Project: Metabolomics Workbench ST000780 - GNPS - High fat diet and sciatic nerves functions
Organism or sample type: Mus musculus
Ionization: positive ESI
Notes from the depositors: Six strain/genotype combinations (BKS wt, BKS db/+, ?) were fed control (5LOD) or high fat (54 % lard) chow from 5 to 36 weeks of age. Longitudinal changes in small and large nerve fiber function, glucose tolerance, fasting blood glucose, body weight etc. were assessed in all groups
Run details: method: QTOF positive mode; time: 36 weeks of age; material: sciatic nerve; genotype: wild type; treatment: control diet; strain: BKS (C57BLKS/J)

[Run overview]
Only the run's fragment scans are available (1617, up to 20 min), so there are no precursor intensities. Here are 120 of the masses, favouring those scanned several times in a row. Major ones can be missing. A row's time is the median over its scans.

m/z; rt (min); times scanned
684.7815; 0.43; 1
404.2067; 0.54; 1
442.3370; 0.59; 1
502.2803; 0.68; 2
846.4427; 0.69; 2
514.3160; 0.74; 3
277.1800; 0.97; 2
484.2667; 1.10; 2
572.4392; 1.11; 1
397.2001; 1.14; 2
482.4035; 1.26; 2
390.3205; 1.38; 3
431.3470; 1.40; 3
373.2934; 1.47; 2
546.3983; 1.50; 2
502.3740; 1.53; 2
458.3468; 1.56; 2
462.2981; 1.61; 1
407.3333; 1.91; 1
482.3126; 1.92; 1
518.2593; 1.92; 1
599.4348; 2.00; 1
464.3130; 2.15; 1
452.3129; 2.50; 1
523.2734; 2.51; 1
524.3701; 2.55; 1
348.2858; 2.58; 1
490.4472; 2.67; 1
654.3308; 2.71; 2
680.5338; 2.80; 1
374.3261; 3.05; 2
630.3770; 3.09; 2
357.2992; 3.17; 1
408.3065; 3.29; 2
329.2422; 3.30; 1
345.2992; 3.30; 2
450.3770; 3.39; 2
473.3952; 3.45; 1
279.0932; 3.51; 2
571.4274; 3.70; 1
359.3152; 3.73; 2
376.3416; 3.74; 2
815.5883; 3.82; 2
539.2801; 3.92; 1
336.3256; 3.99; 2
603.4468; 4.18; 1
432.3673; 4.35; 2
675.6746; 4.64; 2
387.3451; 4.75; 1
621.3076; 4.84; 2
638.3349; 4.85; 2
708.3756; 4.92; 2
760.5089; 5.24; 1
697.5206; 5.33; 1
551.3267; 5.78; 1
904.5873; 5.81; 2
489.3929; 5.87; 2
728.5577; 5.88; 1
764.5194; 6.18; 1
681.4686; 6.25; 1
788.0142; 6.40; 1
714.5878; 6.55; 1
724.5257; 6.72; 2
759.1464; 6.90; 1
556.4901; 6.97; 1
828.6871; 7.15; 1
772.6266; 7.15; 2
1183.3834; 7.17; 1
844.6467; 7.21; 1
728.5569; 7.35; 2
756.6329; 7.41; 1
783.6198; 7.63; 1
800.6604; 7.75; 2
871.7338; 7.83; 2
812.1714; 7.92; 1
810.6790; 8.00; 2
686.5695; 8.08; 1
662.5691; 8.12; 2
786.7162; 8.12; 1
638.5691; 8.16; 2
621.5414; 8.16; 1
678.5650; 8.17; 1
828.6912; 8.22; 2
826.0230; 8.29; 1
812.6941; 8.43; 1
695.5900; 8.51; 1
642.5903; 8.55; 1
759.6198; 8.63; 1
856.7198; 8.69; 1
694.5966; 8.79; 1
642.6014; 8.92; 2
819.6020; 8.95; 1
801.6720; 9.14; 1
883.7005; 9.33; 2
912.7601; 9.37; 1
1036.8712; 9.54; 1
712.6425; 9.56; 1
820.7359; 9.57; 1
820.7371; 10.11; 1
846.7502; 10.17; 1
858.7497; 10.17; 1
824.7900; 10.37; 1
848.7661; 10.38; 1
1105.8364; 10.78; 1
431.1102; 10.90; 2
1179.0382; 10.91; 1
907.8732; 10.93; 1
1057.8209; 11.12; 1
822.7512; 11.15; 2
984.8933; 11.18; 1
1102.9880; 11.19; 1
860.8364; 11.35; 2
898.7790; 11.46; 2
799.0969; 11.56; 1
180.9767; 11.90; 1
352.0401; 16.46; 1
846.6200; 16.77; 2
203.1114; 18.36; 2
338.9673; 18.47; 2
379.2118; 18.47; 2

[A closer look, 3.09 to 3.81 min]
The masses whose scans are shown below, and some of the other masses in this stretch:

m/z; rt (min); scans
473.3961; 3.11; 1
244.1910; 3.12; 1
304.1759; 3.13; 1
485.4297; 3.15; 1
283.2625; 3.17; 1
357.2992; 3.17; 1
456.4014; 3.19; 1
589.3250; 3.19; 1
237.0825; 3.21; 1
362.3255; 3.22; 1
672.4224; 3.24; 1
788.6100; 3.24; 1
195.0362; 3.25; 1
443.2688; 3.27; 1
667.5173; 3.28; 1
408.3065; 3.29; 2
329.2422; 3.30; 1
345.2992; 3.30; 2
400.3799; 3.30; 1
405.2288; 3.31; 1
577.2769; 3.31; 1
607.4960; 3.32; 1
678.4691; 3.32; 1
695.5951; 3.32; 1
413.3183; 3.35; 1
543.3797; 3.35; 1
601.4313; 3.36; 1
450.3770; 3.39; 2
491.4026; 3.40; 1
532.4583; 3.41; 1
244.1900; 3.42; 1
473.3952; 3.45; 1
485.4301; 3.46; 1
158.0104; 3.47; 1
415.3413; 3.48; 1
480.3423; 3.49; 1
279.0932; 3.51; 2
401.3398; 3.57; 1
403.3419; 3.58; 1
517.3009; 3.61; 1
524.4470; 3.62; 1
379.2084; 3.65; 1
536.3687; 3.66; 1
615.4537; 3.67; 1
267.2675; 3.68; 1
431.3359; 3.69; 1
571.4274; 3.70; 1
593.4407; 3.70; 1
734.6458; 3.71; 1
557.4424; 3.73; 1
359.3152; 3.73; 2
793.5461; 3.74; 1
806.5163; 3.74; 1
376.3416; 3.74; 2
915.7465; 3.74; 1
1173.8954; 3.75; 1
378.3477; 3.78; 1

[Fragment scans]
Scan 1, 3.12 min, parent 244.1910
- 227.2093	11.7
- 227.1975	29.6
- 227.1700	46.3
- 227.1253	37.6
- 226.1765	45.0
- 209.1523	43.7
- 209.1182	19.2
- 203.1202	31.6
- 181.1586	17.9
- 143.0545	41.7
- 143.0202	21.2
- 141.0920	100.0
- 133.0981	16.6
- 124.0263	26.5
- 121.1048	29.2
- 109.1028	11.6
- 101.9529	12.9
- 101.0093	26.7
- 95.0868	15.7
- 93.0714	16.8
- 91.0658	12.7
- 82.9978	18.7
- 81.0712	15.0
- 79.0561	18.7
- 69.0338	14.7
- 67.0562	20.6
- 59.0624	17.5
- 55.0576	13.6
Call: Composition C13H26NO3+; not identified further. Much of the strong signal is not assigned to this ion.

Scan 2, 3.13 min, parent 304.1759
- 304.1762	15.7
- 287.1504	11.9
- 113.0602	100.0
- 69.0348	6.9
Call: [M+NH4]+ of C14H22O6; a weak lead is C=C(C)C(=O)OCCOCCOCCOC(=O)C(=C)C or something close to it. (p = 0.52). Class: Carboxylic acids and derivatives.
Candidates for C14H22O6 [M+NH4]+, with the chance of each:
- C=C(C)C(=O)OCCOCCOCCOC(=O)C(=C)C (0.47)
- something else (0.53)
Peaks:
- 69.0348 C4H5O+
- 113.0602 C6H9O2+ loss of C8H17NO4
- 287.1504 C14H23O6+ loss of NH3
- 304.1762 C14H26NO6+ precursor

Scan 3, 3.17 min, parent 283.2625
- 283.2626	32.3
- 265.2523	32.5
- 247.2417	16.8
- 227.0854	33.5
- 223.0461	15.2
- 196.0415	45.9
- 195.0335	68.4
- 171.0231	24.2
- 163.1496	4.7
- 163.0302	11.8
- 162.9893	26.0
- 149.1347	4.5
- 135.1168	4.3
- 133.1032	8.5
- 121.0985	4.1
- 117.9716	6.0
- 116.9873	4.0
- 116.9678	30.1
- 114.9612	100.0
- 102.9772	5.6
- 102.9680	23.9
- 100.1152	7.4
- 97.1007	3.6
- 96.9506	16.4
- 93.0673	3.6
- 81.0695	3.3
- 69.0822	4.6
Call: Composition C18H35O2+; not identified further. Much of the strong signal is not assigned to this ion.

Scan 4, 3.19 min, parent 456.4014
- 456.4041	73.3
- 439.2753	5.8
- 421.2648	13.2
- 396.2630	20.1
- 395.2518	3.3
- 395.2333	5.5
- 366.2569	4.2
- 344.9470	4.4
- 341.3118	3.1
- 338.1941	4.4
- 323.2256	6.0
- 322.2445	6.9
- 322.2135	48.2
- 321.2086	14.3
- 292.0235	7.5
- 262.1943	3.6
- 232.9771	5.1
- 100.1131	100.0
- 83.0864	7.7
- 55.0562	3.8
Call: Fragments with one fitting formula: 100.1131 C6H14N+, 83.0864 C6H11+.

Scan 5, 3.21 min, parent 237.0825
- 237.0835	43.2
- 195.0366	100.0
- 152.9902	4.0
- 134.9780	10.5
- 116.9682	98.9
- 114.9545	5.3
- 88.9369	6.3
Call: Reads as inorganic or metal-containing ion. (p = 0.93)

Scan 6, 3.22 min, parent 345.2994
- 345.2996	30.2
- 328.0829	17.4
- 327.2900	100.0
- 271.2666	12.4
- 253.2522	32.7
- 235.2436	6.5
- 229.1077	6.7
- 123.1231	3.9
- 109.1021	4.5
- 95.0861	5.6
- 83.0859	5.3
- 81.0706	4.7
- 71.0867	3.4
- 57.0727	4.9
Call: Tentatively the lipid MG 17:0 (C20H40O4, [M+H]+). (p = 0.61).
Peaks:
- 81.0706 C6H9+
- 83.0859 C6H11+
- 95.0861 C7H11+
- 109.1021 C8H13+
- 235.2436 C17H31+
- 253.2522 C17H33O+ loss of C3H8O3
- 327.2900 C20H39O3+ loss of H2O
- 345.2996 C20H41O4+ precursor

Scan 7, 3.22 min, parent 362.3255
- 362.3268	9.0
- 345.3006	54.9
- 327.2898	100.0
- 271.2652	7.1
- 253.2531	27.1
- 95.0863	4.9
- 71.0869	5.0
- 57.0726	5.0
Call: Elutes with scan 6, and together they fit one molecule, C20H40O4, as [M+H]+ there and [M+NH4]+ here. Likely the lipid MG 17:0 (C20H40O4, [M+NH4]+). (p = 0.83).
Peaks:
- 71.0869 C5H11+
- 95.0863 C7H11+
- 253.2531 C17H33O+
- 271.2652 C17H35O2+ loss of C3H9NO2
- 327.2898 C20H39O3+ loss of H2O + NH3
- 345.3006 C20H41O4+ loss of NH3
- 362.3268 C20H44NO4+ precursor

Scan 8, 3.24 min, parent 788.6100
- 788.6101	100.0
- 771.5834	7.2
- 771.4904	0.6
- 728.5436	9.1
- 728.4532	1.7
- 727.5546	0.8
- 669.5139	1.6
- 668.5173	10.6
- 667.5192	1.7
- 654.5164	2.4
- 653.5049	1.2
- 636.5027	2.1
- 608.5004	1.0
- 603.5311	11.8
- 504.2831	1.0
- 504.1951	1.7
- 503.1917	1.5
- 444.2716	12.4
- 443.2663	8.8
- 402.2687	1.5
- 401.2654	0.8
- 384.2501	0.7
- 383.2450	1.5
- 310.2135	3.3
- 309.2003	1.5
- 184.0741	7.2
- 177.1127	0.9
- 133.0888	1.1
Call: Fragments are those of a phosphatidylcholine. Mass fits PC 36:1, C44H86NO8P, as [M+H]+.
Peaks:
- 184.0741 C5H15NO4P+
- 310.2135 C14H33NO4P+
- 401.2654 C18H42O7P+
- 444.2716 C19H43NO8P+
- 603.5311 C39H71O4+
- 608.5004 C33H71NO6P+ loss of C11H16O2
- 668.5173 C39H73O6P+•
- 788.6101 C44H87NO8P+ precursor

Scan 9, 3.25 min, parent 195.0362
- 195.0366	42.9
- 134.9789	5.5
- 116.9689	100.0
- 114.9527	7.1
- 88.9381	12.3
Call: Reads as inorganic or metal-containing ion. (p = 0.80)

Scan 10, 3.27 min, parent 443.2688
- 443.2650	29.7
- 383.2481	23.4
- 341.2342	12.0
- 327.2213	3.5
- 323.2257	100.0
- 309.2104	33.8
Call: Candidate ion formulas, none certain: C29H35N2O2+ 0.14. Mass differences fit C2H4O2 to 383.2481.

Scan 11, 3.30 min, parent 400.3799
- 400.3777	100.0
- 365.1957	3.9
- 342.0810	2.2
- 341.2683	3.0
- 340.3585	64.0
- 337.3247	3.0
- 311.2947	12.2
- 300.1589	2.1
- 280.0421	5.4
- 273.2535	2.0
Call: Candidate ion formulas, none certain: C24H50NO3+ 0.13.

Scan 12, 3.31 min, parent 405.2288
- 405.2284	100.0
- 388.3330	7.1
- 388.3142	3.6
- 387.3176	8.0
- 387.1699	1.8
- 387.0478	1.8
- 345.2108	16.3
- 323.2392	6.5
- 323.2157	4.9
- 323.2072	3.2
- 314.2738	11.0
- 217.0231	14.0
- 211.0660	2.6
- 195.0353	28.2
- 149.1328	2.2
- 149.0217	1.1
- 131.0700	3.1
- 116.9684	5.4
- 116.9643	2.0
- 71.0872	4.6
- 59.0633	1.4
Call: Mass differences fit C2H4O2 to 345.2108. Fragments with one fitting formula: 149.1328 C11H17+.

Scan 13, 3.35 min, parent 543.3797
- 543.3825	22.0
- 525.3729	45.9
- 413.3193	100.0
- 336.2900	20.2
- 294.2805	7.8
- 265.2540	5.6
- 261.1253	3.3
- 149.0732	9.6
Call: Ion C29H55N2O5S+, likely [M+H]+ of C29H54N2O5S; structure open. (p = 0.95). Class: Fatty Acyls.
Candidates for C29H54N2O5S [M+H]+, with the chance of each:
- CCCCCCCCC=CCCCCCCCC(=O)SCCNC(=O)CCNC(=O)C(O)C(C)(C)CO (in silico) (0.17)
- something else (0.83)
Peaks:
- 265.2540 C18H33O+
- 294.2805 C19H36NO+
- 336.2900 C21H38NO2+
- 525.3729 C29H53N2O4S+ loss of H2O
- 543.3825 C29H55N2O5S+ precursor

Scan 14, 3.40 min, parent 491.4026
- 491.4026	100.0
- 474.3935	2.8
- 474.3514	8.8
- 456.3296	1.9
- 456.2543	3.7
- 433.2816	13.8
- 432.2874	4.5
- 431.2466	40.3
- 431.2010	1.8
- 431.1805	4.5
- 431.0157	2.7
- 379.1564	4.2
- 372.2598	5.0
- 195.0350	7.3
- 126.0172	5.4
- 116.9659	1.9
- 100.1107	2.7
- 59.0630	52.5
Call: Best ion formula, uncertain: C26H55N2O6+. Another ion of the same compound would help confirm this.

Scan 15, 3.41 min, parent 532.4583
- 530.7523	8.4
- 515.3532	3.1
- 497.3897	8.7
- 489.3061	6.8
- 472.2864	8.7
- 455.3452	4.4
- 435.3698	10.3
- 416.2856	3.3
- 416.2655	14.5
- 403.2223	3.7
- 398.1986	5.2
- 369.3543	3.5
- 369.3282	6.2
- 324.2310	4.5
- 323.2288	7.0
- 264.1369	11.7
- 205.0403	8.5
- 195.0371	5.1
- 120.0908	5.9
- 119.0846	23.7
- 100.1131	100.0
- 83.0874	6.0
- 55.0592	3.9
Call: Candidate ion formulas, none certain: C30H62NO6+ 0.15. Fragments with one fitting formula: 100.1131 C6H14N+.

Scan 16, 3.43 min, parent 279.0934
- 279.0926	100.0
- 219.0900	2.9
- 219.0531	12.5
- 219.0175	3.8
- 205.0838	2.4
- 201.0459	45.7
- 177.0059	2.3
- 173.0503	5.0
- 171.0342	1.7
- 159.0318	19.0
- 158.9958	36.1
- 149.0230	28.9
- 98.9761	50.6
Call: Composition C18H16OP+; not identified further. Much of the strong signal is not assigned to this ion.

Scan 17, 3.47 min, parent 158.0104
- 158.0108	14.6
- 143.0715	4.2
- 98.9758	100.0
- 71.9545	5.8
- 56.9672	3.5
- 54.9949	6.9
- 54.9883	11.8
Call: Reads as inorganic or metal-containing ion. (p = 0.80)

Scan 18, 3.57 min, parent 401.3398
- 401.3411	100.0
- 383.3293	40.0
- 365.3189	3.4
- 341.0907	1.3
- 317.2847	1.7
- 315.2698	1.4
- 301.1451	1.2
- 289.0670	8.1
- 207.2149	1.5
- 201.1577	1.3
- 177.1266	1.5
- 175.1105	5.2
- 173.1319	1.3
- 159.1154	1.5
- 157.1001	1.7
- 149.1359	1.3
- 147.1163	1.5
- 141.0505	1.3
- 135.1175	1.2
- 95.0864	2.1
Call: Ion C27H45O2+, likely [M+H]+ of C27H44O2; structure open. (p = 0.94). Class: Steroids and steroid derivatives.
Candidates for C27H44O2 [M+H]+, with the chance of each:
- 7-Oxocholesterol, CC(C)CCCC(C)C1CCC2C3C(=O)C=C4CC(O)CCC4(C)C3CCC12C (0.27)
- 5.alpha.Cholest-7-ene-3.beta.ol-6-one, CC(C)CCCC(C)C1CCC2C3=CC(=O)C4CC(O)CCC4(C)C3CCC21C (0.10)
- alfacalcidol, C=C1C(=CC=C2CCCC3(C)C2CCC3C(C)CCCC(C)C)CC(O)CC1O (0.07)
- 7-Dehydrocholesterol 5,6-oxide, CC(C)CCCC(C)C1CCC2C3=CC4OC45CC(O)CCC5(C)C3CCC21C (0.06)
- CC(C)CCCC(C)C1CCC2C3C(C=O)=C4CC(O)CCC4(C)C3CCC12C (0.04)
- something else (0.46)
Peaks:
- 95.0864 C7H11+
- 317.2847 C22H37O+ loss of C5H8O
- 365.3189 C27H41+ loss of 2 H2O
- 383.3293 C27H43O+ loss of H2O
- 401.3411 C27H45O2+ precursor

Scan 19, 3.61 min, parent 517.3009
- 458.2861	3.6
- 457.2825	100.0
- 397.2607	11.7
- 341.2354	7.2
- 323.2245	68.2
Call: Candidate ion formulas, none certain: C26H45O10+ 0.18. Mass differences fit C2H4O2 to 457.2825.

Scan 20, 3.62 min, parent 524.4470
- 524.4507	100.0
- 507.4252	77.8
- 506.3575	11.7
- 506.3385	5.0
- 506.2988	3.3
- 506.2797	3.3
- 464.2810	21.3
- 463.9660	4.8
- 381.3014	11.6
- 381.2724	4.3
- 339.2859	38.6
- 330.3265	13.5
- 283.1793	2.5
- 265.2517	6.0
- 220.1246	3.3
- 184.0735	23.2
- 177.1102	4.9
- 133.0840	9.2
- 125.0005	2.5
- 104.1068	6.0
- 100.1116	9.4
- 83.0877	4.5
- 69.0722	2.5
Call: Best ion formula, uncertain: C28H62NO7+. This scan alone may not settle the call.

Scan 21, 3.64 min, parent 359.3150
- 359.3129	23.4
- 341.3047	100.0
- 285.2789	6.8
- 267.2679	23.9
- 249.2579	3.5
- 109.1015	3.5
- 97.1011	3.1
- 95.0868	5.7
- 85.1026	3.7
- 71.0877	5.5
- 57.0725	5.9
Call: C21H42O4, [M+H]+: MG 18:0 or an isomer (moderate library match).
Peaks:
- 95.0868 C7H11+
- 97.1011 C7H13+
- 109.1015 C8H13+
- 249.2579 C18H33+
- 267.2679 C18H35O+ loss of C3H8O3
- 285.2789 C18H37O2+ loss of C3H6O2
- 341.3047 C21H41O3+ loss of H2O
- 359.3129 C21H43O4+ precursor

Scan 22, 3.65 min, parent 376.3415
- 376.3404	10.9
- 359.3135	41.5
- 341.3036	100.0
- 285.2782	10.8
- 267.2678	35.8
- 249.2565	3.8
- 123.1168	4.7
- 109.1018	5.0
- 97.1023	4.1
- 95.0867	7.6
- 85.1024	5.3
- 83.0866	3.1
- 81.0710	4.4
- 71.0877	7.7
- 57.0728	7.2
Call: Appears at about the same time as scan 21, and together they fit one molecule, C21H42O4, as [M+H]+ there and [M+NH4]+ here. So this ion is probably C21H46NO4+.
Peaks:
- 81.0710 C6H9+
- 85.1024 C6H13+
- 95.0867 C7H11+
- 97.1023 C7H13+
- 109.1018 C8H13+
- 123.1168 C9H15+
- 267.2678 C18H35O+
- 285.2782 C18H37O2+ loss of C3H9NO2
- 341.3036 C21H41O3+ loss of H2O + NH3
- 359.3135 C21H43O4+ loss of NH3
- 376.3404 C21H46NO4+ precursor

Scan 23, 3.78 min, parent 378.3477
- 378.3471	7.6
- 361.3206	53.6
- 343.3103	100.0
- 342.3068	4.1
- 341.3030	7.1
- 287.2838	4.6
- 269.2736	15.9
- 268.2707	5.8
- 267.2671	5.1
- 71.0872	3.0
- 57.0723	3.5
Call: Best ion formula, uncertain: C21H46NO4+. The selected precursor is its M+2 isotope peak. (p = 0.76)

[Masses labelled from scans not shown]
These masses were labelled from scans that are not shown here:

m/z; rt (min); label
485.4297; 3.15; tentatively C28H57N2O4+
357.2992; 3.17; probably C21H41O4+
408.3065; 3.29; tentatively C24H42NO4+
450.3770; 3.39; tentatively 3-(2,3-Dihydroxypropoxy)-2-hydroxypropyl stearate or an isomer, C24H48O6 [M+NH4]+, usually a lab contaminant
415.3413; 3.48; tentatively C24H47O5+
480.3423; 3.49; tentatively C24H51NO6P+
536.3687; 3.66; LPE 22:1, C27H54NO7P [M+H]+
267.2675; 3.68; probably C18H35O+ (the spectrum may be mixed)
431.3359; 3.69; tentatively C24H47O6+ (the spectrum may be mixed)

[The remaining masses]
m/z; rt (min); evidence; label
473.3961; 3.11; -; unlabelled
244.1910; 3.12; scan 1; probably C13H26NO3+ (the spectrum may be mixed)
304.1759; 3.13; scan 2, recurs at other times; tentatively C=C(C)C(=O)OCCOCCOCCOC(=O)C(=C)C or an isomer, C14H22O6 [M+NH4]+, usually a lab contaminant (perhaps background, or a peak's tail)
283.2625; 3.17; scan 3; probably C18H35O2+ (the spectrum may be mixed)
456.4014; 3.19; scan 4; unlabelled
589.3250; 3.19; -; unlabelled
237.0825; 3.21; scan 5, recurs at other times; probably an inorganic or metal-containing ion (perhaps background, or a peak's tail)
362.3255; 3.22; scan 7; likely MG 17:0, C20H40O4 [M+NH4]+
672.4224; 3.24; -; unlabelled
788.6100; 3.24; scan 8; PC 36:1, C44H86NO8P [M+H]+
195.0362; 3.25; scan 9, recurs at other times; probably an inorganic or metal-containing ion (perhaps background, or a peak's tail)
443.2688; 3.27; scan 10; unlabelled
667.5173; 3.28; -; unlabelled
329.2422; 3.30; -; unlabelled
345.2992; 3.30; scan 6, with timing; probably [M+H]+ of the molecule that gives 362.3255 (likely MG 17:0)
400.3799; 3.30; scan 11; unlabelled
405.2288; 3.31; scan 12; unlabelled
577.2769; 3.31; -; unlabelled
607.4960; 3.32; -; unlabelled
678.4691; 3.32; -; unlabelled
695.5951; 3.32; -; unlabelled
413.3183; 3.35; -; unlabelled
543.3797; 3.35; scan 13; probably C29H54N2O5S [M+H]+
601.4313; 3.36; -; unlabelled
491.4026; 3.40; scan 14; tentatively C26H55N2O6+
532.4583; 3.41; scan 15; unlabelled
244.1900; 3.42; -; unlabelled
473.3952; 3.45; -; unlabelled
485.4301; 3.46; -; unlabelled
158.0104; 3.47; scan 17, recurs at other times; probably an inorganic or metal-containing ion (perhaps background, or a peak's tail)
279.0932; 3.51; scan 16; probably C18H16OP+ (the spectrum may be mixed)
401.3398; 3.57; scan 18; probably C27H44O2 [M+H]+
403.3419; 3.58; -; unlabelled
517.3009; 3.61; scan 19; unlabelled
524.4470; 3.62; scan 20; tentatively C28H62NO7+
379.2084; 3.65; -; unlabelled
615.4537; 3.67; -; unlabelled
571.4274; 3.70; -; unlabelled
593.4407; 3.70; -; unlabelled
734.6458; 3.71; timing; probably [2M+NH4]+ of the molecule that gives 359.3152 (tentatively MG 18:0 or an isomer)
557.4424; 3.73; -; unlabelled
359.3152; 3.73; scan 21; tentatively MG 18:0 or an isomer, C21H42O4 [M+H]+
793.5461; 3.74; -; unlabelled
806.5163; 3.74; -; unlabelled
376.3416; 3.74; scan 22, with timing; probably [M+NH4]+ of the molecule that gives 359.3152 (tentatively MG 18:0 or an isomer)
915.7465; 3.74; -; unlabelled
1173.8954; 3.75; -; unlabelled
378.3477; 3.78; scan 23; perhaps an isotope peak of C21H46NO4+

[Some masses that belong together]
- At 3.22 min, 2 masses probably come from one molecule, likely MG 17:0 (C20H40O4): 362.3255 [M+NH4]+ and 345.2992 [M+H]+.
- At 3.73 min, 3 masses probably come from one molecule, tentatively MG 18:0 or an isomer (C21H42O4): 359.3152 [M+H]+, 376.3416 [M+NH4]+ and 734.6458 [2M+NH4]+.